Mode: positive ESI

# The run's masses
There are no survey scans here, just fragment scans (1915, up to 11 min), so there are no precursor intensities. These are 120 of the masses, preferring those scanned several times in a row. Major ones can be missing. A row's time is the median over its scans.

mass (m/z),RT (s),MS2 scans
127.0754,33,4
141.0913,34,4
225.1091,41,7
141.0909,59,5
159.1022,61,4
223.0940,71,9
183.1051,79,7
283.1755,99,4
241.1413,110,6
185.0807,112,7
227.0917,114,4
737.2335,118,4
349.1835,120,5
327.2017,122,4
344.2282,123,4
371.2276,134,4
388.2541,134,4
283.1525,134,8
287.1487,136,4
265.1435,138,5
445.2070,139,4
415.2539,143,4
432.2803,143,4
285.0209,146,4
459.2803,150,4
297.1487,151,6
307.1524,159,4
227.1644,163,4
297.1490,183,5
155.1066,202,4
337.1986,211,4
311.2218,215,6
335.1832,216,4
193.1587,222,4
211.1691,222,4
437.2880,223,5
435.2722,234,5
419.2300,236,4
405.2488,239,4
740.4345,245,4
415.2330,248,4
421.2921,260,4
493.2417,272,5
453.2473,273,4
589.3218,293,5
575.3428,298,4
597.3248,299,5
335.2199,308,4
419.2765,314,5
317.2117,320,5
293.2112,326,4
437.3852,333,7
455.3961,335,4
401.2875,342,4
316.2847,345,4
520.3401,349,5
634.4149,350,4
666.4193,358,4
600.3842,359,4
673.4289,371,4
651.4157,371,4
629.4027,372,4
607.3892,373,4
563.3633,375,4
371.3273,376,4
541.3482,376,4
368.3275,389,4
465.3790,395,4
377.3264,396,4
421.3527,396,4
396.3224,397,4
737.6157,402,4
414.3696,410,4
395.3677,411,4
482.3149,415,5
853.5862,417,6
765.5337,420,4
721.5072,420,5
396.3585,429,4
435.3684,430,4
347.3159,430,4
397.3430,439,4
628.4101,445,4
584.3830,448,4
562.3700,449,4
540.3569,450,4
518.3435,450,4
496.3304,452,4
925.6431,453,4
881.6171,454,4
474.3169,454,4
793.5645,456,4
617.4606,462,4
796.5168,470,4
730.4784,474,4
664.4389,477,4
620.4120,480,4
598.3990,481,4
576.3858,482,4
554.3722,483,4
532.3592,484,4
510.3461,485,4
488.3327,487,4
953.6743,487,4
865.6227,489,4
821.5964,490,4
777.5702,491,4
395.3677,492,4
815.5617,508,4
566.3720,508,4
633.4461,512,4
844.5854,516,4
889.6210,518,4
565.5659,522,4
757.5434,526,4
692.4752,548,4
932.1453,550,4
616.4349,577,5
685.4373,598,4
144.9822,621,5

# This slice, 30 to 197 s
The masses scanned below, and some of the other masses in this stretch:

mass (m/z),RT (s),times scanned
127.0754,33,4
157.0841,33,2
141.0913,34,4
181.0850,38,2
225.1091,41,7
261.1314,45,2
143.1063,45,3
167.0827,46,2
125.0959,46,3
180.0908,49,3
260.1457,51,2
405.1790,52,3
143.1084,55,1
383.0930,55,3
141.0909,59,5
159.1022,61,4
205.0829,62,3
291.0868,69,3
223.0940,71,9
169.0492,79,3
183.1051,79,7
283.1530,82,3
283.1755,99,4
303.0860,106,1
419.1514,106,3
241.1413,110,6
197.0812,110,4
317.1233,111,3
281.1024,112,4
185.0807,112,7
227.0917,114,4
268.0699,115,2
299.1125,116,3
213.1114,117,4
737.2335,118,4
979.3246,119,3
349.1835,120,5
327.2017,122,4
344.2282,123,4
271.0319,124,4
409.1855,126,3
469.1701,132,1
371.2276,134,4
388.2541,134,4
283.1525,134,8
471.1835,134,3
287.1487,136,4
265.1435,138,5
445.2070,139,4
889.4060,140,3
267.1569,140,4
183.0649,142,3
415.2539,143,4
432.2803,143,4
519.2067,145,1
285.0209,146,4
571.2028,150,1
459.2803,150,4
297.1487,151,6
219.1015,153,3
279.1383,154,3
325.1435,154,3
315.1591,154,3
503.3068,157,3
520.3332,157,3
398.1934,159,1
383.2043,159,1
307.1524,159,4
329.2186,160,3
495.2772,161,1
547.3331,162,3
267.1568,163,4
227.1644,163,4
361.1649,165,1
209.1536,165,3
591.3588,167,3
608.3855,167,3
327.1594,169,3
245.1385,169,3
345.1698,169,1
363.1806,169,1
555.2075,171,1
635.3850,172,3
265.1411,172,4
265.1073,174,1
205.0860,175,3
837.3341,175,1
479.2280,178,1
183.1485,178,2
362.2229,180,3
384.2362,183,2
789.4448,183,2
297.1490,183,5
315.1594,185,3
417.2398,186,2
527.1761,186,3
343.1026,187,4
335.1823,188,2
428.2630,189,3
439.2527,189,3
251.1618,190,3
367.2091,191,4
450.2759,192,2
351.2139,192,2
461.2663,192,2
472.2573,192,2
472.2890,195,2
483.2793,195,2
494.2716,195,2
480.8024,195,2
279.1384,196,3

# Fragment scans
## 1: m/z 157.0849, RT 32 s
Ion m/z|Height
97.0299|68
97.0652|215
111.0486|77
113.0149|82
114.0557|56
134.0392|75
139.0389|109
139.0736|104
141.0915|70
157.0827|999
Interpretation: Precursor loses H2O to 139.0736. By mass alone: 141.0915 C8H13O2+, 97.0652 C6H9O+.

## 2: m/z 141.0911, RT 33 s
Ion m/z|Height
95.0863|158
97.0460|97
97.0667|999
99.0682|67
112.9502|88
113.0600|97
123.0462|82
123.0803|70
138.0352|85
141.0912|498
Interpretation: The ion is C8H13O2+. This scan alone may not settle the call.

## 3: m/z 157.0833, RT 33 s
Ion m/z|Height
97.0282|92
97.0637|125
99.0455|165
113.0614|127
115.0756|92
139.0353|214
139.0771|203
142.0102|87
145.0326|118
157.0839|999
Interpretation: Ion formula probably C6H14NaO3+. This ion alone may not settle the call.

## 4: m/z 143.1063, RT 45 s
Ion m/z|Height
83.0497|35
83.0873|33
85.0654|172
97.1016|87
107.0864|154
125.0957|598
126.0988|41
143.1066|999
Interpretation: C8H15O2+; most likely C8H14O2 as [M+H]+. No structure assigned. This scan alone may not settle the call. Estimated probability 0.74.
Assigned peaks: 83.0497 C5H7O+; 85.0654 C5H9O+; 97.1016 C7H13+; 125.0957 C8H13O+; 143.1066 C8H15O2+ (precursor)

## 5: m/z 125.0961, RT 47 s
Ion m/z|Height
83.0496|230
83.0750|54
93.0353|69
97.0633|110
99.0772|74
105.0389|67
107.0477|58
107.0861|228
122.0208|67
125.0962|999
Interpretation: C8H13O+; most likely C8H12O as [M+H]+. No structure assigned.

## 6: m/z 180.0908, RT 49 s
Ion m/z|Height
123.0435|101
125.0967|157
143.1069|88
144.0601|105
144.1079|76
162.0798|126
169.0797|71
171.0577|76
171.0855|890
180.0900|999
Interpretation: Precursor loses H2O to 162.0798.

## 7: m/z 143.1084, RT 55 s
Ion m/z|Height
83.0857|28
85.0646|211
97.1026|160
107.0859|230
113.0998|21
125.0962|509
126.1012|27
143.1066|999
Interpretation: Precursor loses CH2O2 to 97.1026. By mass alone: 125.0962 C8H13O+, 85.0646 C5H9O+, 83.0857 C6H11+.

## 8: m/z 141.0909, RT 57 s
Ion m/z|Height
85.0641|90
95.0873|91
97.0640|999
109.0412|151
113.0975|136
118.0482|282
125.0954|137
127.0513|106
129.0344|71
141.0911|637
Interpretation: The ion is C8H13O2+. This scan alone may not settle the call. Estimated probability 0.94.
Assigned peaks: 85.0641 C5H9O+; 97.0640 C6H9O+; 141.0911 C8H13O2+ (precursor)

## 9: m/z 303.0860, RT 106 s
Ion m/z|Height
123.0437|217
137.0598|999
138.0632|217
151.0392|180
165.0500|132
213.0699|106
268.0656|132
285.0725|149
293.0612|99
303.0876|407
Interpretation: The ion is C16H15O6+. Estimated probability 0.97.
Assigned peaks: 123.0437 C7H7O2+; 137.0598 C8H9O2+; 151.0392 C8H7O3+; 303.0876 C16H15O6+ (precursor)
Ranked candidates for C16H14O6 [M+H]+: Cc1cc(C(=O)COc2ccc(C(=O)O)cc2)c(O)cc1O 0.07; ferreirin, COc1ccc(C2COc3cc(O)cc(O)c3C2=O)c(O)c1 0.04; something else 0.89

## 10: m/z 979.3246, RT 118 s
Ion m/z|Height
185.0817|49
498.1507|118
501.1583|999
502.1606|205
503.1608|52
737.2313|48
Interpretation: The ion is C40H60NaO26+. Estimated probability 0.97.

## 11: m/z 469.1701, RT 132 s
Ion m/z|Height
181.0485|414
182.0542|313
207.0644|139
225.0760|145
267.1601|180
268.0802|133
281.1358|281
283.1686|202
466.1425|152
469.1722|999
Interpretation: Not annotated.

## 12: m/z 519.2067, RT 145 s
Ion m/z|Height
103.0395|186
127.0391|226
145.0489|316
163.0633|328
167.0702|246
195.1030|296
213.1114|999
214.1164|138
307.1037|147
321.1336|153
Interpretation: C23H35O13+; most likely C23H34O13 as [M+H]+. No structure assigned. Estimated probability 0.95. Likely class: Saccharolipids.
Assigned peaks: 103.0395 C4H7O3+; 127.0391 C6H7O3+; 145.0489 C6H9O4+; 167.0702 C9H11O3+; 213.1114 C11H17O4+; 321.1336 C17H21O6+
Ranked candidates for C23H34O13 [M+H]+: COc1cc(CCCO)cc(OC)c1OC1OC(COC(=O)CC(C)(O)CC(=O)O)C(O)C(O)C1O (in silico) 0.16; something else 0.84

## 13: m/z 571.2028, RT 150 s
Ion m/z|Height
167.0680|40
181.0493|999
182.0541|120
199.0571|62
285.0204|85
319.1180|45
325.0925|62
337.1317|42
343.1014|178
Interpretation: C26H35O14+; most likely C26H34O14 as [M+H]+. No structure assigned. Estimated probability 0.98. Likely class: Tannins.
Assigned peaks: 181.0493 C9H9O4+; 319.1180 C17H19O6+; 325.0925 C15H17O8+; 343.1014 C15H19O9+

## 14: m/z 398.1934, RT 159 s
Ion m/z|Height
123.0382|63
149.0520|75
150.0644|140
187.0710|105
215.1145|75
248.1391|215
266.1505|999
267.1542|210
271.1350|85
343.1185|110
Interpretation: Precursor loses C5H8O4 to 266.1505.

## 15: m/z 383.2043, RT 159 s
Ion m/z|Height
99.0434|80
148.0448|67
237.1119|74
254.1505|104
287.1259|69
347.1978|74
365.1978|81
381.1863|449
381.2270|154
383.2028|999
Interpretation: No annotation.

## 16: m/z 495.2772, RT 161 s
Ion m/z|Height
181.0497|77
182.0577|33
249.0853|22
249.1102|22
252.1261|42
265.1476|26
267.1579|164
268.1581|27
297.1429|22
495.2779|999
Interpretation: C21H44NaO11+; most likely C21H44O11 as [M+Na]+. No structure assigned. This ion alone may not settle the call. Estimated probability 0.81.
Assigned peaks: 181.0497 C9H9O4+; 182.0577 C9H10O4+•; 267.1579 C15H23O4+; 495.2779 C21H44NaO11+ (precursor)

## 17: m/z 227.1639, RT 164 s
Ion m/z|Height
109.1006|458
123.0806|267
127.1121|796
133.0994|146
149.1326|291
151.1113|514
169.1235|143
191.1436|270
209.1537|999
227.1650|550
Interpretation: The ion is C13H23O3+. Estimated probability 1.00.
Assigned peaks: 109.1006 C8H13+; 123.0806 C8H11O+; 127.1121 C8H15O+; 149.1326 C11H17+; 151.1113 C10H15O+; 191.1436 C13H19O+; 209.1537 C13H21O2+; 227.1650 C13H23O3+ (precursor)

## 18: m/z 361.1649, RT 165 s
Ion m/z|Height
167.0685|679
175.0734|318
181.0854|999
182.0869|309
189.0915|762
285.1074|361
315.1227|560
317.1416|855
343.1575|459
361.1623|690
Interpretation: The ion is C20H25O6+. Much of the strong signal is not assigned to this ion.

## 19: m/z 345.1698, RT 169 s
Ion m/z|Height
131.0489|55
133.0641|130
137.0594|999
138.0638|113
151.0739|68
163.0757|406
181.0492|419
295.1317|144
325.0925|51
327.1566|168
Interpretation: The ion is C20H25O5+. Estimated probability 1.00. Likely class: Dibenzylbutane lignans.
Assigned peaks: 131.0489 C9H7O+; 133.0641 C9H9O+; 137.0594 C8H9O2+; 163.0757 C10H11O2+; 181.0492 C9H9O4+; 295.1317 C19H19O3+

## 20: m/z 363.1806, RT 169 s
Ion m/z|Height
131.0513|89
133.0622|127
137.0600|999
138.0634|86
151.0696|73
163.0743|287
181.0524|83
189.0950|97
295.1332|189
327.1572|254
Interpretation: Tentatively Secoisolariciresinol, COc1cc(CC(CO)C(CO)Cc2ccc(O)c(OC)c2)ccc1O or a related isomer (C20H26O6, [M+H]+). This scan alone may not settle the call. Estimated probability 0.52.
Assigned peaks: 137.0600 C8H9O2+; 163.0743 C10H11O2+; 295.1332 C19H19O3+; 327.1572 C20H23O4+
Ranked candidates for C20H26O6 [M+H]+: Secoisolariciresinol, COc1cc(CC(CO)C(CO)Cc2ccc(O)c(OC)c2)ccc1O 0.32; Tetrahydrodehydrodiconiferyl alcohol, COc1cc(CC(CO)c2cc(CCCO)cc(OC)c2O)ccc1O 0.11; COc1cc(CC(CO)C(CO)Cc2ccc(O)c(CO)c2)ccc1O 0.06; something else 0.51

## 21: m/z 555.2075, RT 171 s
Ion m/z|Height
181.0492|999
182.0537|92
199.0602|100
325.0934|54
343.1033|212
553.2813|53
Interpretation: C26H35O13+; most likely C26H34O13 as [M+H]+. No structure assigned. Estimated probability 0.96. Likely class: Tannins.
Assigned peaks: 181.0492 C9H9O4+; 199.0602 C9H11O5+; 343.1033 C15H19O9+
Ranked candidates for C26H34O13 [M+H]+: COc1cc(C(=O)OCC2OC(Oc3c(OC)cc(CCCO)cc3OC)C(O)C(O)C2O)cc(OC)c1O (in silico) 0.12; something else 0.88

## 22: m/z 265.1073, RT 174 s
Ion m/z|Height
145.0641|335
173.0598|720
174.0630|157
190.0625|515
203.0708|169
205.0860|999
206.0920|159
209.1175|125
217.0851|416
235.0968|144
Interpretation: The ion is C14H17O5+. Estimated probability 1.00.
Assigned peaks: 145.0641 C10H9O+; 173.0598 C11H9O2+; 190.0625 C11H10O3+•; 203.0708 C12H11O3+; 205.0860 C12H13O3+; 209.1175 C12H17O3+; 217.0851 C13H13O3+; 235.0968 C13H15O4+

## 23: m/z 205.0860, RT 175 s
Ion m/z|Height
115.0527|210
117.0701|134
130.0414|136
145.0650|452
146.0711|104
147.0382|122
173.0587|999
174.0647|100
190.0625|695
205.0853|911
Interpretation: The ion is C12H13O3+. Estimated probability 1.00.
Assigned peaks: 117.0701 C9H9+; 130.0414 C9H6O+•; 145.0650 C10H9O+; 173.0587 C11H9O2+; 190.0625 C11H10O3+•; 205.0853 C12H13O3+ (precursor)

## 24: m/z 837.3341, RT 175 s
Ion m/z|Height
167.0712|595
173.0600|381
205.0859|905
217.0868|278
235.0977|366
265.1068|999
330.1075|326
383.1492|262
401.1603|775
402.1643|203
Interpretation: The ion is C44H53O16+. Estimated probability 1.00.
Assigned peaks: 173.0600 C11H9O2+; 205.0859 C12H13O3+; 265.1068 C14H17O5+; 383.1492 C22H23O6+; 401.1603 C22H25O7+

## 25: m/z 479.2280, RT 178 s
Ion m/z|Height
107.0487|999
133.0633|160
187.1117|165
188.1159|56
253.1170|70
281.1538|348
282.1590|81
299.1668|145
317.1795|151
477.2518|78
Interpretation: C25H35O9+; most likely C25H34O9 as [M+H]+. No structure assigned. This scan alone may not settle the call. Estimated probability 0.78.
Assigned peaks: 107.0487 C7H7O+; 187.1117 C13H15O+; 281.1538 C19H21O2+
Ranked candidates for C25H34O9 [M+H]+: OCC1OC(OC(CCc2ccc(O)cc2)CC(O)CCc2ccc(O)cc2)C(O)C(O)C1O 0.25; OCC1OC(OC(CCCCc2ccc(O)c(O)c2)CCc2ccc(O)cc2)C(O)C(O)C1O 0.09; OCC1OC(OC(CCc2ccc(O)cc2)C(O)CCCc2ccc(O)cc2)C(O)C(O)C1O 0.03; something else 0.63

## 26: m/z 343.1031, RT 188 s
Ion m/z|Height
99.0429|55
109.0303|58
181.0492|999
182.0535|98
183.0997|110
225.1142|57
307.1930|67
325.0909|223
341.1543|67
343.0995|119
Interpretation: Ion formula probably C15H19O9+. Estimated probability 0.59.
Assigned peaks: 99.0429 C5H7O2+; 181.0492 C9H9O4+; 325.0909 C15H17O8+; 343.0995 C15H19O9+ (precursor)

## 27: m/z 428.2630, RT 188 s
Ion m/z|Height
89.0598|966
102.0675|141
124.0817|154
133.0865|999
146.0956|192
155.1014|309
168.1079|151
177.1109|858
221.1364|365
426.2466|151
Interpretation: Ion formula probably C22H38NO7+. This scan alone may not settle the call. Estimated probability 0.81.
Assigned peaks: 89.0598 C4H9O2+; 133.0865 C6H13O3+; 146.0956 C10H12N+; 177.1109 C8H17O4+

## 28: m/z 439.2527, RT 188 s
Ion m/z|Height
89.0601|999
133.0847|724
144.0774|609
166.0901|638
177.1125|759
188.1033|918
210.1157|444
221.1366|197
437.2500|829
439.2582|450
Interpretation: By mass alone: 89.0601 C4H9O2+. Often a marker: 89.0601 (polyethylene glycol unit); isomers are possible.

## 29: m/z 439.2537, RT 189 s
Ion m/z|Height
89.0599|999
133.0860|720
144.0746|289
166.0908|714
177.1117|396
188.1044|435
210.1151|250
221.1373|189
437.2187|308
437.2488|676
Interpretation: By mass alone: 133.0860 C6H13O3+, 89.0599 C4H9O2+. Often a marker: 133.0860 (polyethylene glycol unit), 89.0599 (polyethylene glycol unit); isomers are possible.

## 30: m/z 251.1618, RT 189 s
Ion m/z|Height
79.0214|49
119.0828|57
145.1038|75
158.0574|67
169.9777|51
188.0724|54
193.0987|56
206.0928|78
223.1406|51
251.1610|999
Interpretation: Ion formula probably C13H24NaO3+. This scan alone may not settle the call.

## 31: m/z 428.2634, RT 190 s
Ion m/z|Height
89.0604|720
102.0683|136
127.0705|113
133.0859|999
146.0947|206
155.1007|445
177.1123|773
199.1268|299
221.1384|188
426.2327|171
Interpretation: Ion formula probably C22H38NO7+. This scan alone may not settle the call. Estimated probability 0.81.
Assigned peaks: 89.0604 C4H9O2+; 133.0859 C6H13O3+; 177.1123 C8H17O4+; 221.1384 C10H21O5+

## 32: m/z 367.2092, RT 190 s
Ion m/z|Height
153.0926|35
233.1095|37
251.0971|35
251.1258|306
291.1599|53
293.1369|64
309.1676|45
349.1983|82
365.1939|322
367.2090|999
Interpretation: Ion formula probably C18H32NaO6+.

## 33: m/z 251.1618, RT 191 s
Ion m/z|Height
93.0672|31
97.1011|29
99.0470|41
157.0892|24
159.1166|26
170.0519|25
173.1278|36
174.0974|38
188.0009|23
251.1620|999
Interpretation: Ion formula probably C13H24NaO3+. This scan alone may not settle the call.

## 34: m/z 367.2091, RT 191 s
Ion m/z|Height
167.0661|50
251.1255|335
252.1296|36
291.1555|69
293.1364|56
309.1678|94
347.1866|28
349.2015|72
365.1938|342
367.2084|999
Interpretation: Ion formula probably C18H32NaO6+. Estimated probability 0.51.
Assigned peaks: 251.1255 C12H20NaO4+; 291.1555 C15H24NaO4+; 293.1364 C14H22NaO5+; 367.2084 C18H32NaO6+ (precursor)

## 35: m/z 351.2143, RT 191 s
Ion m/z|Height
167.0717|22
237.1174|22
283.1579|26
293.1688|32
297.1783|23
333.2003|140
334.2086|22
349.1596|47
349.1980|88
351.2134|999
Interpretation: Ion formula probably C18H32NaO5+. The call may need more than this one scan.

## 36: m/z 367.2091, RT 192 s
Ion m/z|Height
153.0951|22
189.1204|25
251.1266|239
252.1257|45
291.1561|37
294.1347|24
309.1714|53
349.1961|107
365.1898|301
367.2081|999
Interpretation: Ion formula probably C18H32NaO6+.

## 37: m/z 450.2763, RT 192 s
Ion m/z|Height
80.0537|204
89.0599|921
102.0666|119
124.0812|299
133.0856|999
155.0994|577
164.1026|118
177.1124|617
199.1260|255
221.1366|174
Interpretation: By mass alone: 133.0856 C6H13O3+, 89.0599 C4H9O2+. Often a marker: 133.0856 (polyethylene glycol unit), 89.0599 (polyethylene glycol unit); isomers are possible.

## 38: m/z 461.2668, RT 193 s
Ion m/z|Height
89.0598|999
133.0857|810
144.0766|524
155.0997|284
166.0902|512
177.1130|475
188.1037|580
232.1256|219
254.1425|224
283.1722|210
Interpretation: By mass alone: 144.0766 C5H10N3O2+, 133.0857 C6H13O3+, 89.0598 C4H9O2+. Often a marker: 133.0857 (polyethylene glycol unit), 89.0598 (polyethylene glycol unit); isomers are possible.

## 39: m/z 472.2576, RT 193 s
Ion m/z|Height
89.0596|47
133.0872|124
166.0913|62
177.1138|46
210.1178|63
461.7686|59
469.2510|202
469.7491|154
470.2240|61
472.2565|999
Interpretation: By mass alone: 89.0596 C4H9O2+. Often a marker: 89.0596 (polyethylene glycol unit); isomers are possible.

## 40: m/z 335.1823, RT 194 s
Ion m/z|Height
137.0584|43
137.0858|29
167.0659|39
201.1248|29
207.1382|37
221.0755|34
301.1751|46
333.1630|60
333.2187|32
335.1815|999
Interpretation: Ion formula probably C17H28NaO5+. This scan alone may not settle the call.

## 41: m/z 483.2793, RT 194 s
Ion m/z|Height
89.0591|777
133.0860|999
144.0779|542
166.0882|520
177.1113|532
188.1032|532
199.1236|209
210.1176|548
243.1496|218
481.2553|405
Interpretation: By mass alone: 133.0860 C6H13O3+, 89.0591 C4H9O2+. Often a marker: 133.0860 (polyethylene glycol unit), 89.0591 (polyethylene glycol unit); isomers are possible.

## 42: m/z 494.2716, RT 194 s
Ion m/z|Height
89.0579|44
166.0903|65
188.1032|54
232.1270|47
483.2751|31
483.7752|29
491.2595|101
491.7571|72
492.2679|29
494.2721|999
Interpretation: Ion formula probably C24H41NNaO8+. This ion alone may not settle the call.

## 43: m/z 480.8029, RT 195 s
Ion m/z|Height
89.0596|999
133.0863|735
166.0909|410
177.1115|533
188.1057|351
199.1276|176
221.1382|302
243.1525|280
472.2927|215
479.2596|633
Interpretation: By mass alone: 133.0863 C6H13O3+, 89.0596 C4H9O2+. Often a marker: 133.0863 (polyethylene glycol unit), 89.0596 (polyethylene glycol unit); isomers are possible.

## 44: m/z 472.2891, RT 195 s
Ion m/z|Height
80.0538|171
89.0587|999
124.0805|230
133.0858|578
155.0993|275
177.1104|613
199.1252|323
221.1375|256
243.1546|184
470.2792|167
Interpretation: Ion formula probably C24H42NO8+. This scan alone may not settle the call.

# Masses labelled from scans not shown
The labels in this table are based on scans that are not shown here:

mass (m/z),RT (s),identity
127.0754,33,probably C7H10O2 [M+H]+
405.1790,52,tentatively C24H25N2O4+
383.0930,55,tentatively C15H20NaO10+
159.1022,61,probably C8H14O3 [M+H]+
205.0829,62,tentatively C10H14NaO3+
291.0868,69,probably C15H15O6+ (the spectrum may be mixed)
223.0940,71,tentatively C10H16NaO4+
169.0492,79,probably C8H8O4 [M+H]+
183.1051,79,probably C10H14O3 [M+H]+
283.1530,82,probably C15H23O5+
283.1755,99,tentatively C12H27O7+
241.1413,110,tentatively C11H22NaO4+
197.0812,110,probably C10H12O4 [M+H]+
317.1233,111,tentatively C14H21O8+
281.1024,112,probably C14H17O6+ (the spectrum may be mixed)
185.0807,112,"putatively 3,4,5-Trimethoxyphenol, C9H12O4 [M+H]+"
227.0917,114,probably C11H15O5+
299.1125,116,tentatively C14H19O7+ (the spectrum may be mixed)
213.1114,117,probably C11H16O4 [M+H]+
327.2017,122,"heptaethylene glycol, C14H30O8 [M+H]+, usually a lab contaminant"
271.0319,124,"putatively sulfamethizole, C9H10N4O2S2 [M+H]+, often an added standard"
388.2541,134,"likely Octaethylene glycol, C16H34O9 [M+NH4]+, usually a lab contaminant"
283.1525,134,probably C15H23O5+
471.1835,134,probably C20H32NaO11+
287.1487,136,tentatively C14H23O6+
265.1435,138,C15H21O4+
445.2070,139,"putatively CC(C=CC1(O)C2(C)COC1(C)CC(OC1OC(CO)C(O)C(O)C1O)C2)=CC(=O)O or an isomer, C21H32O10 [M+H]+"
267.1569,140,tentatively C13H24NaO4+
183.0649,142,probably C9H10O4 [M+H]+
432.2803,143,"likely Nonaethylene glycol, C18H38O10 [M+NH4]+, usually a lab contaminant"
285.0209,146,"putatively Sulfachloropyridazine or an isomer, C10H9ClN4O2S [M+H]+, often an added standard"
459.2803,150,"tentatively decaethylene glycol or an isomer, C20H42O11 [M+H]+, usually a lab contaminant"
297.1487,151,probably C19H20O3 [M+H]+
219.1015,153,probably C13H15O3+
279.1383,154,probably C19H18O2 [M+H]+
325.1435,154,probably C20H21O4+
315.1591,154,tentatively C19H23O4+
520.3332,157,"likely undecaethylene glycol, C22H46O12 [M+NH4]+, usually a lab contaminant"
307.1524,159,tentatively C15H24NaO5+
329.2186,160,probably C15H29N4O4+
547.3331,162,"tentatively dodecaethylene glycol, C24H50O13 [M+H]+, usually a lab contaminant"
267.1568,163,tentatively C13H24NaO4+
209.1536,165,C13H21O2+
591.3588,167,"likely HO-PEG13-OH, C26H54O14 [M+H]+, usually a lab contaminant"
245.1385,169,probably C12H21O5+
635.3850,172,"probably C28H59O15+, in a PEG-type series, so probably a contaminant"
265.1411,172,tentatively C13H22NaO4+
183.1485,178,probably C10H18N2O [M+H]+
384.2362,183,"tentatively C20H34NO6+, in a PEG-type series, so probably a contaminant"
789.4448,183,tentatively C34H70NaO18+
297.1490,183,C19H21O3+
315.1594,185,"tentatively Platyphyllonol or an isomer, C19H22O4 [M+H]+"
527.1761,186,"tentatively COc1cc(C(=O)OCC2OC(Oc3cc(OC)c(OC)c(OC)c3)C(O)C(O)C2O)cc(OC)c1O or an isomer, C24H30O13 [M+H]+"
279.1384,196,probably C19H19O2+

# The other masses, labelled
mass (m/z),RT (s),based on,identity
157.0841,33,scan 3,tentatively C6H14NaO3+
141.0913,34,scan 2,probably C8H13O2+
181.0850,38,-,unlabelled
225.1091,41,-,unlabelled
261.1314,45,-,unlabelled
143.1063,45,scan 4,probably C8H14O2 [M+H]+
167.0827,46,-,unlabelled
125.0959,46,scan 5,probably C8H12O [M+H]+
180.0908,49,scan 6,unlabelled
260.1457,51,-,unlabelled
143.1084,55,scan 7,unlabelled
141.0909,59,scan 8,probably C8H13O2+
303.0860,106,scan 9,C16H15O6+
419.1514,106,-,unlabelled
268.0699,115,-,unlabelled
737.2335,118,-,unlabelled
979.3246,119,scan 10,C40H60NaO26+
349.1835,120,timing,"probably [M+Na]+ of the molecule that gives 327.2017 (heptaethylene glycol), usually a lab contaminant"
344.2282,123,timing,"probably [M+NH4]+ of the molecule that gives 327.2017 (heptaethylene glycol), usually a lab contaminant"
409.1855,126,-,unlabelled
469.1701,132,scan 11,unlabelled
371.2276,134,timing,"probably [M+H]+ of the molecule that gives 388.2541 (likely Octaethylene glycol), usually a lab contaminant"
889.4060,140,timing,probably [2M+H]+ of the molecule that gives 445.2070 (C21H32O10)
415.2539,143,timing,"probably [M+H]+ of the molecule that gives 432.2803 (likely Nonaethylene glycol), usually a lab contaminant"
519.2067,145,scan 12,probably C23H34O13 [M+H]+
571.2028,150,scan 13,probably C26H34O14 [M+H]+
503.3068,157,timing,"probably [M+H]+ of the molecule that gives 520.3332 (likely undecaethylene glycol), usually a lab contaminant"
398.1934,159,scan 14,unlabelled
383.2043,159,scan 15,unlabelled
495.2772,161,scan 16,probably C21H44O11 [M+Na]+
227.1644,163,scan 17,C13H23O3+
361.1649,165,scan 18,probably C20H25O6+ (the spectrum may be mixed)
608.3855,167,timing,"probably [M+NH4]+ of the molecule that gives 591.3588 (likely HO-PEG13-OH), usually a lab contaminant"
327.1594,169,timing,probably [M+H-2H2O]+ of the molecule that gives 363.1806 (tentatively Secoisolariciresinol or an isomer)
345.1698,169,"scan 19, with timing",probably [M+H-H2O]+ of the molecule that gives 363.1806 (tentatively Secoisolariciresinol or an isomer)
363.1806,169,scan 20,"tentatively Secoisolariciresinol or an isomer, C20H26O6 [M+H]+"
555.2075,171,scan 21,probably C26H34O13 [M+H]+
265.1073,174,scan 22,C14H17O5+
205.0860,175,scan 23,C12H13O3+
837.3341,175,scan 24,C44H53O16+
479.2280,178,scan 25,probably C25H34O9 [M+H]+
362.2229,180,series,"likely a PEG-type polymer or detergent, one of a series 44.026 Da apart in neutral mass"
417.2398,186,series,"likely a PEG-type polymer or detergent, one of a series 44.026 Da apart in neutral mass"
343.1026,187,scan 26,tentatively C15H19O9+
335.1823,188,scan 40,tentatively C17H28NaO5+
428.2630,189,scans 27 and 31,"tentatively C22H38NO7+, in a PEG-type series, so probably a contaminant"
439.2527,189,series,"likely a PEG-type polymer or detergent, one of a series 44.026 Da apart in neutral mass"
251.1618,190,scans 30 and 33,tentatively C13H24NaO3+
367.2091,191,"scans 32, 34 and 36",tentatively C18H32NaO6+
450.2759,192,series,"likely a PEG-type polymer or detergent, one of a series 44.026 Da apart in neutral mass"
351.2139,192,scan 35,tentatively C18H32NaO5+
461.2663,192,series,"likely a PEG-type polymer or detergent, one of a series 44.026 Da apart in neutral mass"
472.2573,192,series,"likely a PEG-type polymer or detergent, one of a series 44.026 Da apart in neutral mass"
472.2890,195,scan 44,"tentatively C24H42NO8+, in a PEG-type series, so probably a contaminant"
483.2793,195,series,"likely a PEG-type polymer or detergent, one of a series 44.026 Da apart in neutral mass"
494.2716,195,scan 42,"tentatively C24H41NNaO8+, in a PEG-type series, so probably a contaminant"
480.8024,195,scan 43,unlabelled

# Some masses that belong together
- At 122 s, 3 masses probably come from one molecule, heptaethylene glycol (C14H30O8), usually a lab contaminant: 327.2017 [M+H]+, 349.1835 [M+Na]+ and 344.2282 [M+NH4]+.
- At 134 s, 2 masses probably come from one molecule, likely Octaethylene glycol (C16H34O9), usually a lab contaminant: 388.2541 [M+NH4]+ and 371.2276 [M+H]+.
- At 139 s, 2 masses probably come from one molecule, putatively CC(C=CC1(O)C2(C)COC1(C)CC(OC1OC(CO)C(O)C(O)C1O)C2)=CC(=O)O or an isomer (C21H32O10): 445.2070 [M+H]+ and 889.4060 [2M+H]+.
- At 143 s, 2 masses probably come from one molecule, likely Nonaethylene glycol (C18H38O10), usually a lab contaminant: 432.2803 [M+NH4]+ and 415.2539 [M+H]+.
- At 157 s, 2 masses probably come from one molecule, likely undecaethylene glycol (C22H46O12), usually a lab contaminant: 520.3332 [M+NH4]+ and 503.3068 [M+H]+.
- At 167 s, 2 masses probably come from one molecule, likely HO-PEG13-OH (C26H54O14), usually a lab contaminant: 591.3588 [M+H]+ and 608.3855 [M+NH4]+.
- At 169 s, 3 masses probably come from one molecule, tentatively Secoisolariciresinol or an isomer (C20H26O6): 363.1806 [M+H]+, 345.1698 [M+H-H2O]+ and 327.1594 [M+H-2H2O]+.